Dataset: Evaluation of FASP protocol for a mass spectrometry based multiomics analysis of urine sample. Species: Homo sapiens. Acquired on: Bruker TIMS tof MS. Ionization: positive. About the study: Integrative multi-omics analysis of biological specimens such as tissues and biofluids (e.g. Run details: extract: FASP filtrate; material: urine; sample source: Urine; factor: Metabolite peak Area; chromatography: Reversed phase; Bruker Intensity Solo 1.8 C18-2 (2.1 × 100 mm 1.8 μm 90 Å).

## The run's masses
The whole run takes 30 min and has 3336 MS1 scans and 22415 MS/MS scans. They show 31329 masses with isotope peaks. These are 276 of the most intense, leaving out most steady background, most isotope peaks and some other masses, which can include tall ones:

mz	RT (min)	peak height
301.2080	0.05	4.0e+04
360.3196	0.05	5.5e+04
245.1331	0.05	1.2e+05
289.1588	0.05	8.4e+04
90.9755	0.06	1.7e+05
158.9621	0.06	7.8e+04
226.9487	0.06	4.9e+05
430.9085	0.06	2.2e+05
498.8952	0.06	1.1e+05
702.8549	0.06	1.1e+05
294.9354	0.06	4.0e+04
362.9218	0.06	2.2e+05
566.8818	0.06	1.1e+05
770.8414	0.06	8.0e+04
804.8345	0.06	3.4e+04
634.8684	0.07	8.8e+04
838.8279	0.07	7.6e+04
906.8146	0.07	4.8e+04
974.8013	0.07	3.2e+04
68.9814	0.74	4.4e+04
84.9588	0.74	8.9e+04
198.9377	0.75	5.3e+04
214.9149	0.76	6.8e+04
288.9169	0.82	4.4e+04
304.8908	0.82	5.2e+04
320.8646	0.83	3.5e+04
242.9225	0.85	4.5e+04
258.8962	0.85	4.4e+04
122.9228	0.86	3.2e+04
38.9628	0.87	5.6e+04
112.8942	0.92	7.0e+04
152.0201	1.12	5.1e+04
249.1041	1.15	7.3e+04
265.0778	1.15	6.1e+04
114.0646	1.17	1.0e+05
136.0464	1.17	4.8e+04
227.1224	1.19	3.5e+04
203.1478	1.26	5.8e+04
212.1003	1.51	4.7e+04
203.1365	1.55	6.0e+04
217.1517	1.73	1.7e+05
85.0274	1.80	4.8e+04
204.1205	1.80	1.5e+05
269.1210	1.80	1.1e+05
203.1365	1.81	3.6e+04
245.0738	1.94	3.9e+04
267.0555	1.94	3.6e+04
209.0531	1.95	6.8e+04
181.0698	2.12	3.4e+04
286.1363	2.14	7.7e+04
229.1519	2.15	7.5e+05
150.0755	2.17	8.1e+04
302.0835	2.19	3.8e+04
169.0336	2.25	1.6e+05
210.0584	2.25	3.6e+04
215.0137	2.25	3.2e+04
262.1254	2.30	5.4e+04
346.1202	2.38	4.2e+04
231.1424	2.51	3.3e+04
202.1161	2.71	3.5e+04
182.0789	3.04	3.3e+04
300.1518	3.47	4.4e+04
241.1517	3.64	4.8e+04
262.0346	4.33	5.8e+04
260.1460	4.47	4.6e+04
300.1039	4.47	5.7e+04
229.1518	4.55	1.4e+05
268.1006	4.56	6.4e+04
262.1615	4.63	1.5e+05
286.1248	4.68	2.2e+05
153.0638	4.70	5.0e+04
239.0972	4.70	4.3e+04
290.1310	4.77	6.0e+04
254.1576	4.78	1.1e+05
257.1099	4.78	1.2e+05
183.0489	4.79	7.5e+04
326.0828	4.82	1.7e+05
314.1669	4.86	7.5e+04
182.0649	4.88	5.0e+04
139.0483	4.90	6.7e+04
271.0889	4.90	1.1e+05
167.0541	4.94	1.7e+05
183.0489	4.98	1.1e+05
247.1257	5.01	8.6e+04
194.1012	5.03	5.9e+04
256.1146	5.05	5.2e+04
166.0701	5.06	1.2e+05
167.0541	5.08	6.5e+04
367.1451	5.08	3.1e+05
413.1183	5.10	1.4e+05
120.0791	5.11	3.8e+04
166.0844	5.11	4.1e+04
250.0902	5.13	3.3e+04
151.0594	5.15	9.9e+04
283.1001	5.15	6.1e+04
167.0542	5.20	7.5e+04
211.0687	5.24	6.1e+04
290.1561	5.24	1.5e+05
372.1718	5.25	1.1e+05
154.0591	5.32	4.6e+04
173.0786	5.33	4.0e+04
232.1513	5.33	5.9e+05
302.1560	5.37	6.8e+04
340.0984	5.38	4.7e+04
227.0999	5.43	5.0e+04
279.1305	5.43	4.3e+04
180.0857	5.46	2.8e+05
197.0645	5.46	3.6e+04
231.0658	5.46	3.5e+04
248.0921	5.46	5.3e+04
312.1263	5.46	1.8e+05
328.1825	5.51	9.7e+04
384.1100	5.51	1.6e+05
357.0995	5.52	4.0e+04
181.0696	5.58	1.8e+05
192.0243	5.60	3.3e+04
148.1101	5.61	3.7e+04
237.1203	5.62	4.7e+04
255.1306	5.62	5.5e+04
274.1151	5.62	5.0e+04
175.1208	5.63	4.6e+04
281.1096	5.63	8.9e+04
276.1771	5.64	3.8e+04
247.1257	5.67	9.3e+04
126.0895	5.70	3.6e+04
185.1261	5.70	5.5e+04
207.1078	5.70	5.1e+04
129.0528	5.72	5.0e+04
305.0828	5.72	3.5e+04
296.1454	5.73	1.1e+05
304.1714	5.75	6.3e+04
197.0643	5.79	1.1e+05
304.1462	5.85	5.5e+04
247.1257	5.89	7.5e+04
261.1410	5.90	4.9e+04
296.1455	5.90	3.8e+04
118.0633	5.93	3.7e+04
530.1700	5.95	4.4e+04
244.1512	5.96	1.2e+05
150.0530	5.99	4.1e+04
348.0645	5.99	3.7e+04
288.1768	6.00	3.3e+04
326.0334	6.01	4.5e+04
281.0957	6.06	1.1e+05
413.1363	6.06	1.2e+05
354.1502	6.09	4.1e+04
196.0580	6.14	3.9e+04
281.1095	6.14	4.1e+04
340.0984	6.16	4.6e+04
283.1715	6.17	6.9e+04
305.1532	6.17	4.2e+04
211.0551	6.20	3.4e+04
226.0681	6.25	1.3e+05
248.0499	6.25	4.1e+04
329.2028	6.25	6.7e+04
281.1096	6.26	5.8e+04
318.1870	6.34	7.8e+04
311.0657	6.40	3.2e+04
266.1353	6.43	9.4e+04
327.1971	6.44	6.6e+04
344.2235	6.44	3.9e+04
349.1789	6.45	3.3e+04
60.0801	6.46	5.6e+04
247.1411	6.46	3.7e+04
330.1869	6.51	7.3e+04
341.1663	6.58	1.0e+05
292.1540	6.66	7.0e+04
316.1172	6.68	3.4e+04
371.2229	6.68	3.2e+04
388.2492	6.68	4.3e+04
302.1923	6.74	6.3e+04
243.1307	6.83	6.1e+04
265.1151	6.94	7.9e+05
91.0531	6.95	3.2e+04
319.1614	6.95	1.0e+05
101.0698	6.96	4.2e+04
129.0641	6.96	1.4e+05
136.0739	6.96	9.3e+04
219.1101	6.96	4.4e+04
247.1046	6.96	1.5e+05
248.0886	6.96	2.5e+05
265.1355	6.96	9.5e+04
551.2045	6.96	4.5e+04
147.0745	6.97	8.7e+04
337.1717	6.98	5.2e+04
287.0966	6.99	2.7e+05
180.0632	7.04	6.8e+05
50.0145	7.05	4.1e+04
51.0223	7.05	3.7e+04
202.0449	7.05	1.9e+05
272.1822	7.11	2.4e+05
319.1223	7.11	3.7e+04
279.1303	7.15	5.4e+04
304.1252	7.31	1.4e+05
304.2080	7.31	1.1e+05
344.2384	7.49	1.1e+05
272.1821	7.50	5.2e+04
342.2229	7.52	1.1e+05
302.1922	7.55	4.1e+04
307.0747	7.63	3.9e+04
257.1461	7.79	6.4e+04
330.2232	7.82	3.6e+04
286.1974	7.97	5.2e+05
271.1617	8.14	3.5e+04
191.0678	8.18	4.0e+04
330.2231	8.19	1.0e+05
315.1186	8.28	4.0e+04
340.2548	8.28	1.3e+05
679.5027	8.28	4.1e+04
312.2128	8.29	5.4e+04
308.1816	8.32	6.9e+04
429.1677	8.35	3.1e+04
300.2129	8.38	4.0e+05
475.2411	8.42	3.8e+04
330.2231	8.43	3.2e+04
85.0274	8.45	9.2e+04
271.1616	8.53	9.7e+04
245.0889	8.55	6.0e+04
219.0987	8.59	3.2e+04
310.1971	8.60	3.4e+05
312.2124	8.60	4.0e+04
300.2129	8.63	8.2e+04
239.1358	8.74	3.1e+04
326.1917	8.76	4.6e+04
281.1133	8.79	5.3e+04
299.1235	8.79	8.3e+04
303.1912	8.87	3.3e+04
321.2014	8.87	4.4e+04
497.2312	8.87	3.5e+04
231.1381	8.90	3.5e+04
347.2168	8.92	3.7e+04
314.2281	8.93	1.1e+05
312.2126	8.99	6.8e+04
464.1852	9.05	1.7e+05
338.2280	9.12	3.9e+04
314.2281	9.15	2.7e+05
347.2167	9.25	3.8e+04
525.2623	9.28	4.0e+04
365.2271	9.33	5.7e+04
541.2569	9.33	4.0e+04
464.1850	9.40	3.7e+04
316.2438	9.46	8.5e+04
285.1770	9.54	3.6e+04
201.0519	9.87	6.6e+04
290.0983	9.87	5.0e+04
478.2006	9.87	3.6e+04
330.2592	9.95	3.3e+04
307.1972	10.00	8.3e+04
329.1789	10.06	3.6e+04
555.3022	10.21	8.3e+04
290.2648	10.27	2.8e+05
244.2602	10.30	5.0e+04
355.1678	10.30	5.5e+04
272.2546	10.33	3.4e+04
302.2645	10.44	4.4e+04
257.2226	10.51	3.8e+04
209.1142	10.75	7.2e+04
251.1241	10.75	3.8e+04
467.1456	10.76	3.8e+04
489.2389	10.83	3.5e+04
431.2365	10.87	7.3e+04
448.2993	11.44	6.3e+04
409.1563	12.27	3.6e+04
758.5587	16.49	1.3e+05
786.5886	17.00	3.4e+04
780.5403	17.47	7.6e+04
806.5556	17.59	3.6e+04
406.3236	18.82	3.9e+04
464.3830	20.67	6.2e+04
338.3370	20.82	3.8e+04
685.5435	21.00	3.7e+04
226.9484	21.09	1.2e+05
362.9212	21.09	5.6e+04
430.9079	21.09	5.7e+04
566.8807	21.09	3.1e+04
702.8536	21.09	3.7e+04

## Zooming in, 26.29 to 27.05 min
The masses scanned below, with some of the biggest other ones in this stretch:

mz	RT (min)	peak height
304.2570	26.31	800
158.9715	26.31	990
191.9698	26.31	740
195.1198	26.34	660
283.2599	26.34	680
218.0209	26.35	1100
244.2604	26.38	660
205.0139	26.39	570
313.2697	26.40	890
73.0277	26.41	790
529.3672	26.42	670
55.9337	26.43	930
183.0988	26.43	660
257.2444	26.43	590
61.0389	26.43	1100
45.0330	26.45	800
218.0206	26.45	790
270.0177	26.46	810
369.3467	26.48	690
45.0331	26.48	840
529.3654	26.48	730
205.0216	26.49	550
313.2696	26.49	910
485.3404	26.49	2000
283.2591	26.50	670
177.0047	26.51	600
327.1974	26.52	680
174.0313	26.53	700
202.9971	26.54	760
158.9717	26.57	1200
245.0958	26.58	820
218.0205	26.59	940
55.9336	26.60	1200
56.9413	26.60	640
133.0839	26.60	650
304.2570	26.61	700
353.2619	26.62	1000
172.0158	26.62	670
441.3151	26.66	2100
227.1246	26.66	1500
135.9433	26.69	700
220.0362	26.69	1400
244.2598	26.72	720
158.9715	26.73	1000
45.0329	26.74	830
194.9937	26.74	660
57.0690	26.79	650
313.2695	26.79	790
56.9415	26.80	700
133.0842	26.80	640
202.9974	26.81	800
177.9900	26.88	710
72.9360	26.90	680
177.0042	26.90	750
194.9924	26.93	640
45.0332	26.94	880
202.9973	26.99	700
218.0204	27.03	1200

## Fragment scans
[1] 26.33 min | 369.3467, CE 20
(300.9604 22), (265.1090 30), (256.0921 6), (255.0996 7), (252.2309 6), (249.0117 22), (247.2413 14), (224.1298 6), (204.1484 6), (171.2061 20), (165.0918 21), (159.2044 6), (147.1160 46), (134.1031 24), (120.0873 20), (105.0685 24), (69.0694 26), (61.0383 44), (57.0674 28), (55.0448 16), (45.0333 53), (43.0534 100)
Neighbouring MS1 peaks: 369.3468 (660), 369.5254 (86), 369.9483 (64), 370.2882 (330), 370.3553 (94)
Small ions: 69.0694 C5H9+, 45.0333 C2H5O+, 43.0534 C3H7+. Candidate ion formulas, none certain: C22H45N2O2+ 0.38. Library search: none.

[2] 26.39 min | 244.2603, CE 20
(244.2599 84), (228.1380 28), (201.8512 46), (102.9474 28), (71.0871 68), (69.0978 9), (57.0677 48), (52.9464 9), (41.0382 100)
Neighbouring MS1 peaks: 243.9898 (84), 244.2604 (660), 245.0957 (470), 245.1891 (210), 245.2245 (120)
Best ion formula, uncertain: C15H34NO+. A better scan would help confirm this.

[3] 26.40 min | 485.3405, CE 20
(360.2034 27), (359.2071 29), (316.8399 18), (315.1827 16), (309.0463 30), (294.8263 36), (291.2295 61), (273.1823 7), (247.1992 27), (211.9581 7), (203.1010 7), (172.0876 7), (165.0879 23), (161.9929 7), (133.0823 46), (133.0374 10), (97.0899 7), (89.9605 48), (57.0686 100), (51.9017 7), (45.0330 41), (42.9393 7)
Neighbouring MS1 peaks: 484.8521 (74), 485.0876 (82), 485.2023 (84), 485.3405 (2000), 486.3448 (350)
Small ions: 57.0686 C4H9+, 45.0330 C2H5O+. Formula: undetermined. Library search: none.

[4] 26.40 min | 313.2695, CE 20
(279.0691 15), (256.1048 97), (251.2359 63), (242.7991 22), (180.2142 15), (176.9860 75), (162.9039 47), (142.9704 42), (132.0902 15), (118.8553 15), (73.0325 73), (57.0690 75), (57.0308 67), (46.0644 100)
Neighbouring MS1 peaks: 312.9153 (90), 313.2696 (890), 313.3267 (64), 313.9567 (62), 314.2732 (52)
Ion formula C19H37O3+; adduct and structure open. A better scan would help confirm this. Some main peaks are unassigned, so the spectrum may be mixed.

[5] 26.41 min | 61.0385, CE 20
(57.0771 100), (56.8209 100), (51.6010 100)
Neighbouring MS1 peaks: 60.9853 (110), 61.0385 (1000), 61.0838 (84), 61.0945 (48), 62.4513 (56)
Ion formula CH5N2O+; adduct and structure open. A better scan would help confirm this. Some main peaks are unassigned, so the spectrum may be mixed.

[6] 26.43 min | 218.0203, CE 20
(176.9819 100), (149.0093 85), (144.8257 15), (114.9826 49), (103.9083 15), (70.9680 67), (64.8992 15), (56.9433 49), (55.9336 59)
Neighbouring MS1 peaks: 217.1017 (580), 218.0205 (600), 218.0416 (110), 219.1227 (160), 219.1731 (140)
Likely inorganic or metal-containing ion.

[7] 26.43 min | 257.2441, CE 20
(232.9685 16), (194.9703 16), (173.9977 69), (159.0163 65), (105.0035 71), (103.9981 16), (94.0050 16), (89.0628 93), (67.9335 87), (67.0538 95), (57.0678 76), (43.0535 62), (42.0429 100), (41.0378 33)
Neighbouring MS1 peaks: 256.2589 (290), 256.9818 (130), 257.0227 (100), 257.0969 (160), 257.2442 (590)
Small ions: 57.0678 C4H9+, 43.0535 C3H7+, 41.0378 C3H5+. Formula: undetermined. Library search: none. The spectrum may be mixed.

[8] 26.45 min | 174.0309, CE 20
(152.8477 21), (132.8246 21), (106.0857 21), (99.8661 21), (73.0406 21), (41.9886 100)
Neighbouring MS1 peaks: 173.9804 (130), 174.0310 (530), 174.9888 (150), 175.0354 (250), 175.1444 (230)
Neutral losses: C5H8O4 to 41.9886. Formula: undetermined. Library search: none.

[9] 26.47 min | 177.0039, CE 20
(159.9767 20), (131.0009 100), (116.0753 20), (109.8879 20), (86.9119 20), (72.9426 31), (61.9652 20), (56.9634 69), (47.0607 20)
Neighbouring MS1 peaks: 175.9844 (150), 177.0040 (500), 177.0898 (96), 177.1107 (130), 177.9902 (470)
Likely inorganic or metal-containing ion.

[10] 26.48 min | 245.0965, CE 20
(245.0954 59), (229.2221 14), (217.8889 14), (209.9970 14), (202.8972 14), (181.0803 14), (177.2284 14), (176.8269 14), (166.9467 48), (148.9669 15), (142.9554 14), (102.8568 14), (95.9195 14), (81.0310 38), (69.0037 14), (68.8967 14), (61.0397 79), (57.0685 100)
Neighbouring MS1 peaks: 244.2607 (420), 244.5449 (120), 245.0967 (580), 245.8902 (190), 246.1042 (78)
Neutral losses: CH2O2 + H2O to 181.0803. Small ions: 57.0685 C4H9+. Formula: undetermined. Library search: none.

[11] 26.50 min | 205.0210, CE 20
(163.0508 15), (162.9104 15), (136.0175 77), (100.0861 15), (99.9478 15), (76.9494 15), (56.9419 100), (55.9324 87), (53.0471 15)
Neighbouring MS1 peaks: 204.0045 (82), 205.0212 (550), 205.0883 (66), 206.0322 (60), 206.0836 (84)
Likely inorganic or metal-containing ion.

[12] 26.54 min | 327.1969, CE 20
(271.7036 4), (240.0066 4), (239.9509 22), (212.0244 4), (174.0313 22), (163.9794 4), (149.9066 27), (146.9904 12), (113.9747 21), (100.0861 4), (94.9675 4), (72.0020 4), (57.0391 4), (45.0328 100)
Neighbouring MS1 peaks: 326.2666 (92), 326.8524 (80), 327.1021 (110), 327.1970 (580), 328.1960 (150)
Small ions: 45.0328 C2H5O+. Candidate ion formulas, none certain: C18H31O3S+ 0.09. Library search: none.

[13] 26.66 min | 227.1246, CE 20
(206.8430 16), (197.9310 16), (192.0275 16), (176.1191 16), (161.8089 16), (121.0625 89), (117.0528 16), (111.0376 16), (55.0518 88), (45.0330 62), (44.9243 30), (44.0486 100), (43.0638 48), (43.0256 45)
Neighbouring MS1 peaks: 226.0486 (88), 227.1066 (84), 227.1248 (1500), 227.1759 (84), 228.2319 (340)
Small ions: 117.0528 C5H9O3+, 45.0330 C2H5O+, 44.0486 C2H6N+. Formula: undetermined. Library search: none.

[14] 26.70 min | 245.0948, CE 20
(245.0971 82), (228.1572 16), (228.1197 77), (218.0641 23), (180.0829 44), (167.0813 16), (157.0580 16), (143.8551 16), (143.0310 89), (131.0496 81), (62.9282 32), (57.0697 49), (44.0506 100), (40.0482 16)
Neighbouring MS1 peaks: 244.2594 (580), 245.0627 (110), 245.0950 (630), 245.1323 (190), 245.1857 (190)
Small ions: 57.0697 C4H9+, 44.0506 C2H6N+. Formula: undetermined. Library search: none. The spectrum may be mixed.

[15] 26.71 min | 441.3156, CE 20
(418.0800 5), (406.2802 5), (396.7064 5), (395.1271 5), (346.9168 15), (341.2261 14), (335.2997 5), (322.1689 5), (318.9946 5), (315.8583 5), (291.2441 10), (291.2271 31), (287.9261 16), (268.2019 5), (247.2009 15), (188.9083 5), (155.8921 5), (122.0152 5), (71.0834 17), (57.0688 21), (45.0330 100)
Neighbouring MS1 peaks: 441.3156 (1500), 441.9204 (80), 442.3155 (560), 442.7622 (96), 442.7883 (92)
Small ions: 71.0834 C5H11+, 57.0688 C4H9+, 45.0330 C2H5O+. Formula: undetermined. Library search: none.

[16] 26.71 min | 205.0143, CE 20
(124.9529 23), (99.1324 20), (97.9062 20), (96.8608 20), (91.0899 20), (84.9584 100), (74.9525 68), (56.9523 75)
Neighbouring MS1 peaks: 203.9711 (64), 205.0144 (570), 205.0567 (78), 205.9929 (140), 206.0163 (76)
Likely inorganic or metal-containing ion.

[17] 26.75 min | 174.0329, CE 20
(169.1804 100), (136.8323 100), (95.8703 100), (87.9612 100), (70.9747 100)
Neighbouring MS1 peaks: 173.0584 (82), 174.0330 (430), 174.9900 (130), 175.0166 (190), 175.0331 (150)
Best ion formula, uncertain: C5H8N3O2S+. Some main peaks are unassigned, so the spectrum may be mixed.

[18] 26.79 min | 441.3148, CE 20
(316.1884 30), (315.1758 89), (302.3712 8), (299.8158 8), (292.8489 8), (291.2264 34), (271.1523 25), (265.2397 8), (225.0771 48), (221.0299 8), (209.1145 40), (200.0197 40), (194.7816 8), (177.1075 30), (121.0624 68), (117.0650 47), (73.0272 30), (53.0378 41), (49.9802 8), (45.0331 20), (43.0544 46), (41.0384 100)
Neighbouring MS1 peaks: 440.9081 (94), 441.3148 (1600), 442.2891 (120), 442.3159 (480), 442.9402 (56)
Small ions: 73.0272 C3H5O2+, 45.0331 C2H5O+, 43.0544 C3H7+, 41.0384 C3H5+. Formula: undetermined. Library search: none.

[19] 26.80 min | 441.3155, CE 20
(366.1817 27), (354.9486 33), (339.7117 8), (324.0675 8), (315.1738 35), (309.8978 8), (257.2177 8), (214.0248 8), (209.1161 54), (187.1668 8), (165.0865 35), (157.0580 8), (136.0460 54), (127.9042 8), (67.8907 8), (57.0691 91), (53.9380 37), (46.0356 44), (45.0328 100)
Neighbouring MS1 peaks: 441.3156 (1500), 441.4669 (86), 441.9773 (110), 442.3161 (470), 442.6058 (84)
Small ions: 57.0691 C4H9+, 45.0328 C2H5O+. Formula: undetermined. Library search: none.

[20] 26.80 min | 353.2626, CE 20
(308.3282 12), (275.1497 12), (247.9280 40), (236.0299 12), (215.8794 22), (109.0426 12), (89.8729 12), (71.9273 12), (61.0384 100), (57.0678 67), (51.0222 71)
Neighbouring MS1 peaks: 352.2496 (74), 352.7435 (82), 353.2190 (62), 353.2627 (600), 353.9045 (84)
Best ion formula, uncertain: C21H37O4+. Another ion of the same compound would help confirm this. Some main peaks are unassigned, so the spectrum may be mixed.

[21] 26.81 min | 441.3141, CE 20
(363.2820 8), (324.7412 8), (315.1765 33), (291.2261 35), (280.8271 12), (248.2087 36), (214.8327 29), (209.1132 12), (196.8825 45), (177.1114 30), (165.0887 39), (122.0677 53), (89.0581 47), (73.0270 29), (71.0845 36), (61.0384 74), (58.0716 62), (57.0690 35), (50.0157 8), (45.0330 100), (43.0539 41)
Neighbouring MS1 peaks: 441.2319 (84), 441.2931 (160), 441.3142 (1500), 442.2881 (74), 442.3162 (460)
Small ions: 89.0581 C4H9O2+, 73.0270 C3H5O2+, 71.0845 C5H11+, 57.0690 C4H9+, 45.0330 C2H5O+, 43.0539 C3H7+. Formula: undetermined. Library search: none.

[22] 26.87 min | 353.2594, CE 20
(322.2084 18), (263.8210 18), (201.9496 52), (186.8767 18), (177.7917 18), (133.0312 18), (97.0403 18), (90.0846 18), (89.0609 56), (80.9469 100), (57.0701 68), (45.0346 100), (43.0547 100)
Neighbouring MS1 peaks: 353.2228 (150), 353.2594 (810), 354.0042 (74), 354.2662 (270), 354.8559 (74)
Small ions: 97.0403 C4H5N2O+, 89.0609 C4H9O2+, 57.0701 C4H9+, 45.0346 C2H5O+, 43.0547 C3H7+. Formula: undetermined. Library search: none.

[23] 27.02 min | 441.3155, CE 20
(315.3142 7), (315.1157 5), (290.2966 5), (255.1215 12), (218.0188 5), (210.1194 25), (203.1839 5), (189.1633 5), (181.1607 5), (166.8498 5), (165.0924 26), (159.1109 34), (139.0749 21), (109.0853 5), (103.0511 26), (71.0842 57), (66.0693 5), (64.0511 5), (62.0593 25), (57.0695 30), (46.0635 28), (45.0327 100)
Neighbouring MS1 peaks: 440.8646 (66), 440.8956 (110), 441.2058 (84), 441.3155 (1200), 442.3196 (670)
Small ions: 71.0842 C5H11+, 62.0593 C2H8NO+, 57.0695 C4H9+, 46.0635 C2H8N+, 45.0327 C2H5O+. Formula: undetermined. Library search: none.

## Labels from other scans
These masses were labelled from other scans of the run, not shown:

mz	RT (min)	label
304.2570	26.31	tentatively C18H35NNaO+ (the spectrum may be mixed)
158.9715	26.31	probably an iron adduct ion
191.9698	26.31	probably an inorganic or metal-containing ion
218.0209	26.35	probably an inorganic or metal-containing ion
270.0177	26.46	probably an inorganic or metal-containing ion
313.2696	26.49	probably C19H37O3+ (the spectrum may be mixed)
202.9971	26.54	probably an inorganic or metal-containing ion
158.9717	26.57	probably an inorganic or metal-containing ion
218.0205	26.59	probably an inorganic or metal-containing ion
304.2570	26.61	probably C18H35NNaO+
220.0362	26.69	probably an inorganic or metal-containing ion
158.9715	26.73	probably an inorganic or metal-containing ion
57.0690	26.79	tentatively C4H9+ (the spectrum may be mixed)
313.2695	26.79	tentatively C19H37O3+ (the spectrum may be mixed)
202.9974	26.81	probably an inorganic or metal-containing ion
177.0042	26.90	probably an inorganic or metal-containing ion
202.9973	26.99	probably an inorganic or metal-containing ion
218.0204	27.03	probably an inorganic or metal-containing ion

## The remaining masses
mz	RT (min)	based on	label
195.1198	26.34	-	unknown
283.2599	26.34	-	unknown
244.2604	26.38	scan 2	tentatively C15H34NO+
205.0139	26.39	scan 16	probably an inorganic or metal-containing ion
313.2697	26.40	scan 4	probably C19H37O3+ (the spectrum may be mixed)
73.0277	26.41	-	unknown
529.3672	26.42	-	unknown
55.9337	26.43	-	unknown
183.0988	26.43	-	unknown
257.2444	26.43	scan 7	unknown
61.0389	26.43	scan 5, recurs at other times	probably CH5N2O+ (the spectrum may be mixed) (perhaps background, or a peak's tail)
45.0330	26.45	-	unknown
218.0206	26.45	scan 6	probably an inorganic or metal-containing ion
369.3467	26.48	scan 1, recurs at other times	unknown (perhaps background, or a peak's tail)
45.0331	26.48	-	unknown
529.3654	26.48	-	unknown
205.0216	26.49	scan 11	probably an inorganic or metal-containing ion
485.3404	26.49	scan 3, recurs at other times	unknown (perhaps background, or a peak's tail)
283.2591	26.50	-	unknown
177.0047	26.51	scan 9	probably an inorganic or metal-containing ion
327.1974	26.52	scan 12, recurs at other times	unknown (perhaps background, or a peak's tail)
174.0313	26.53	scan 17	tentatively C5H8N3O2S+ (the spectrum may be mixed)
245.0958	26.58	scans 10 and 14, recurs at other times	unknown (perhaps background, or a peak's tail)
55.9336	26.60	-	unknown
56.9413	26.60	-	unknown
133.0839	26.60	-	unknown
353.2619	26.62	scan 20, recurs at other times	tentatively C21H37O4+ (the spectrum may be mixed) (perhaps background, or a peak's tail)
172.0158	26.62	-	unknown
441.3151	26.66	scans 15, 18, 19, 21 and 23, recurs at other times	unknown (perhaps background, or a peak's tail)
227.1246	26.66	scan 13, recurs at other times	unknown (perhaps background, or a peak's tail)
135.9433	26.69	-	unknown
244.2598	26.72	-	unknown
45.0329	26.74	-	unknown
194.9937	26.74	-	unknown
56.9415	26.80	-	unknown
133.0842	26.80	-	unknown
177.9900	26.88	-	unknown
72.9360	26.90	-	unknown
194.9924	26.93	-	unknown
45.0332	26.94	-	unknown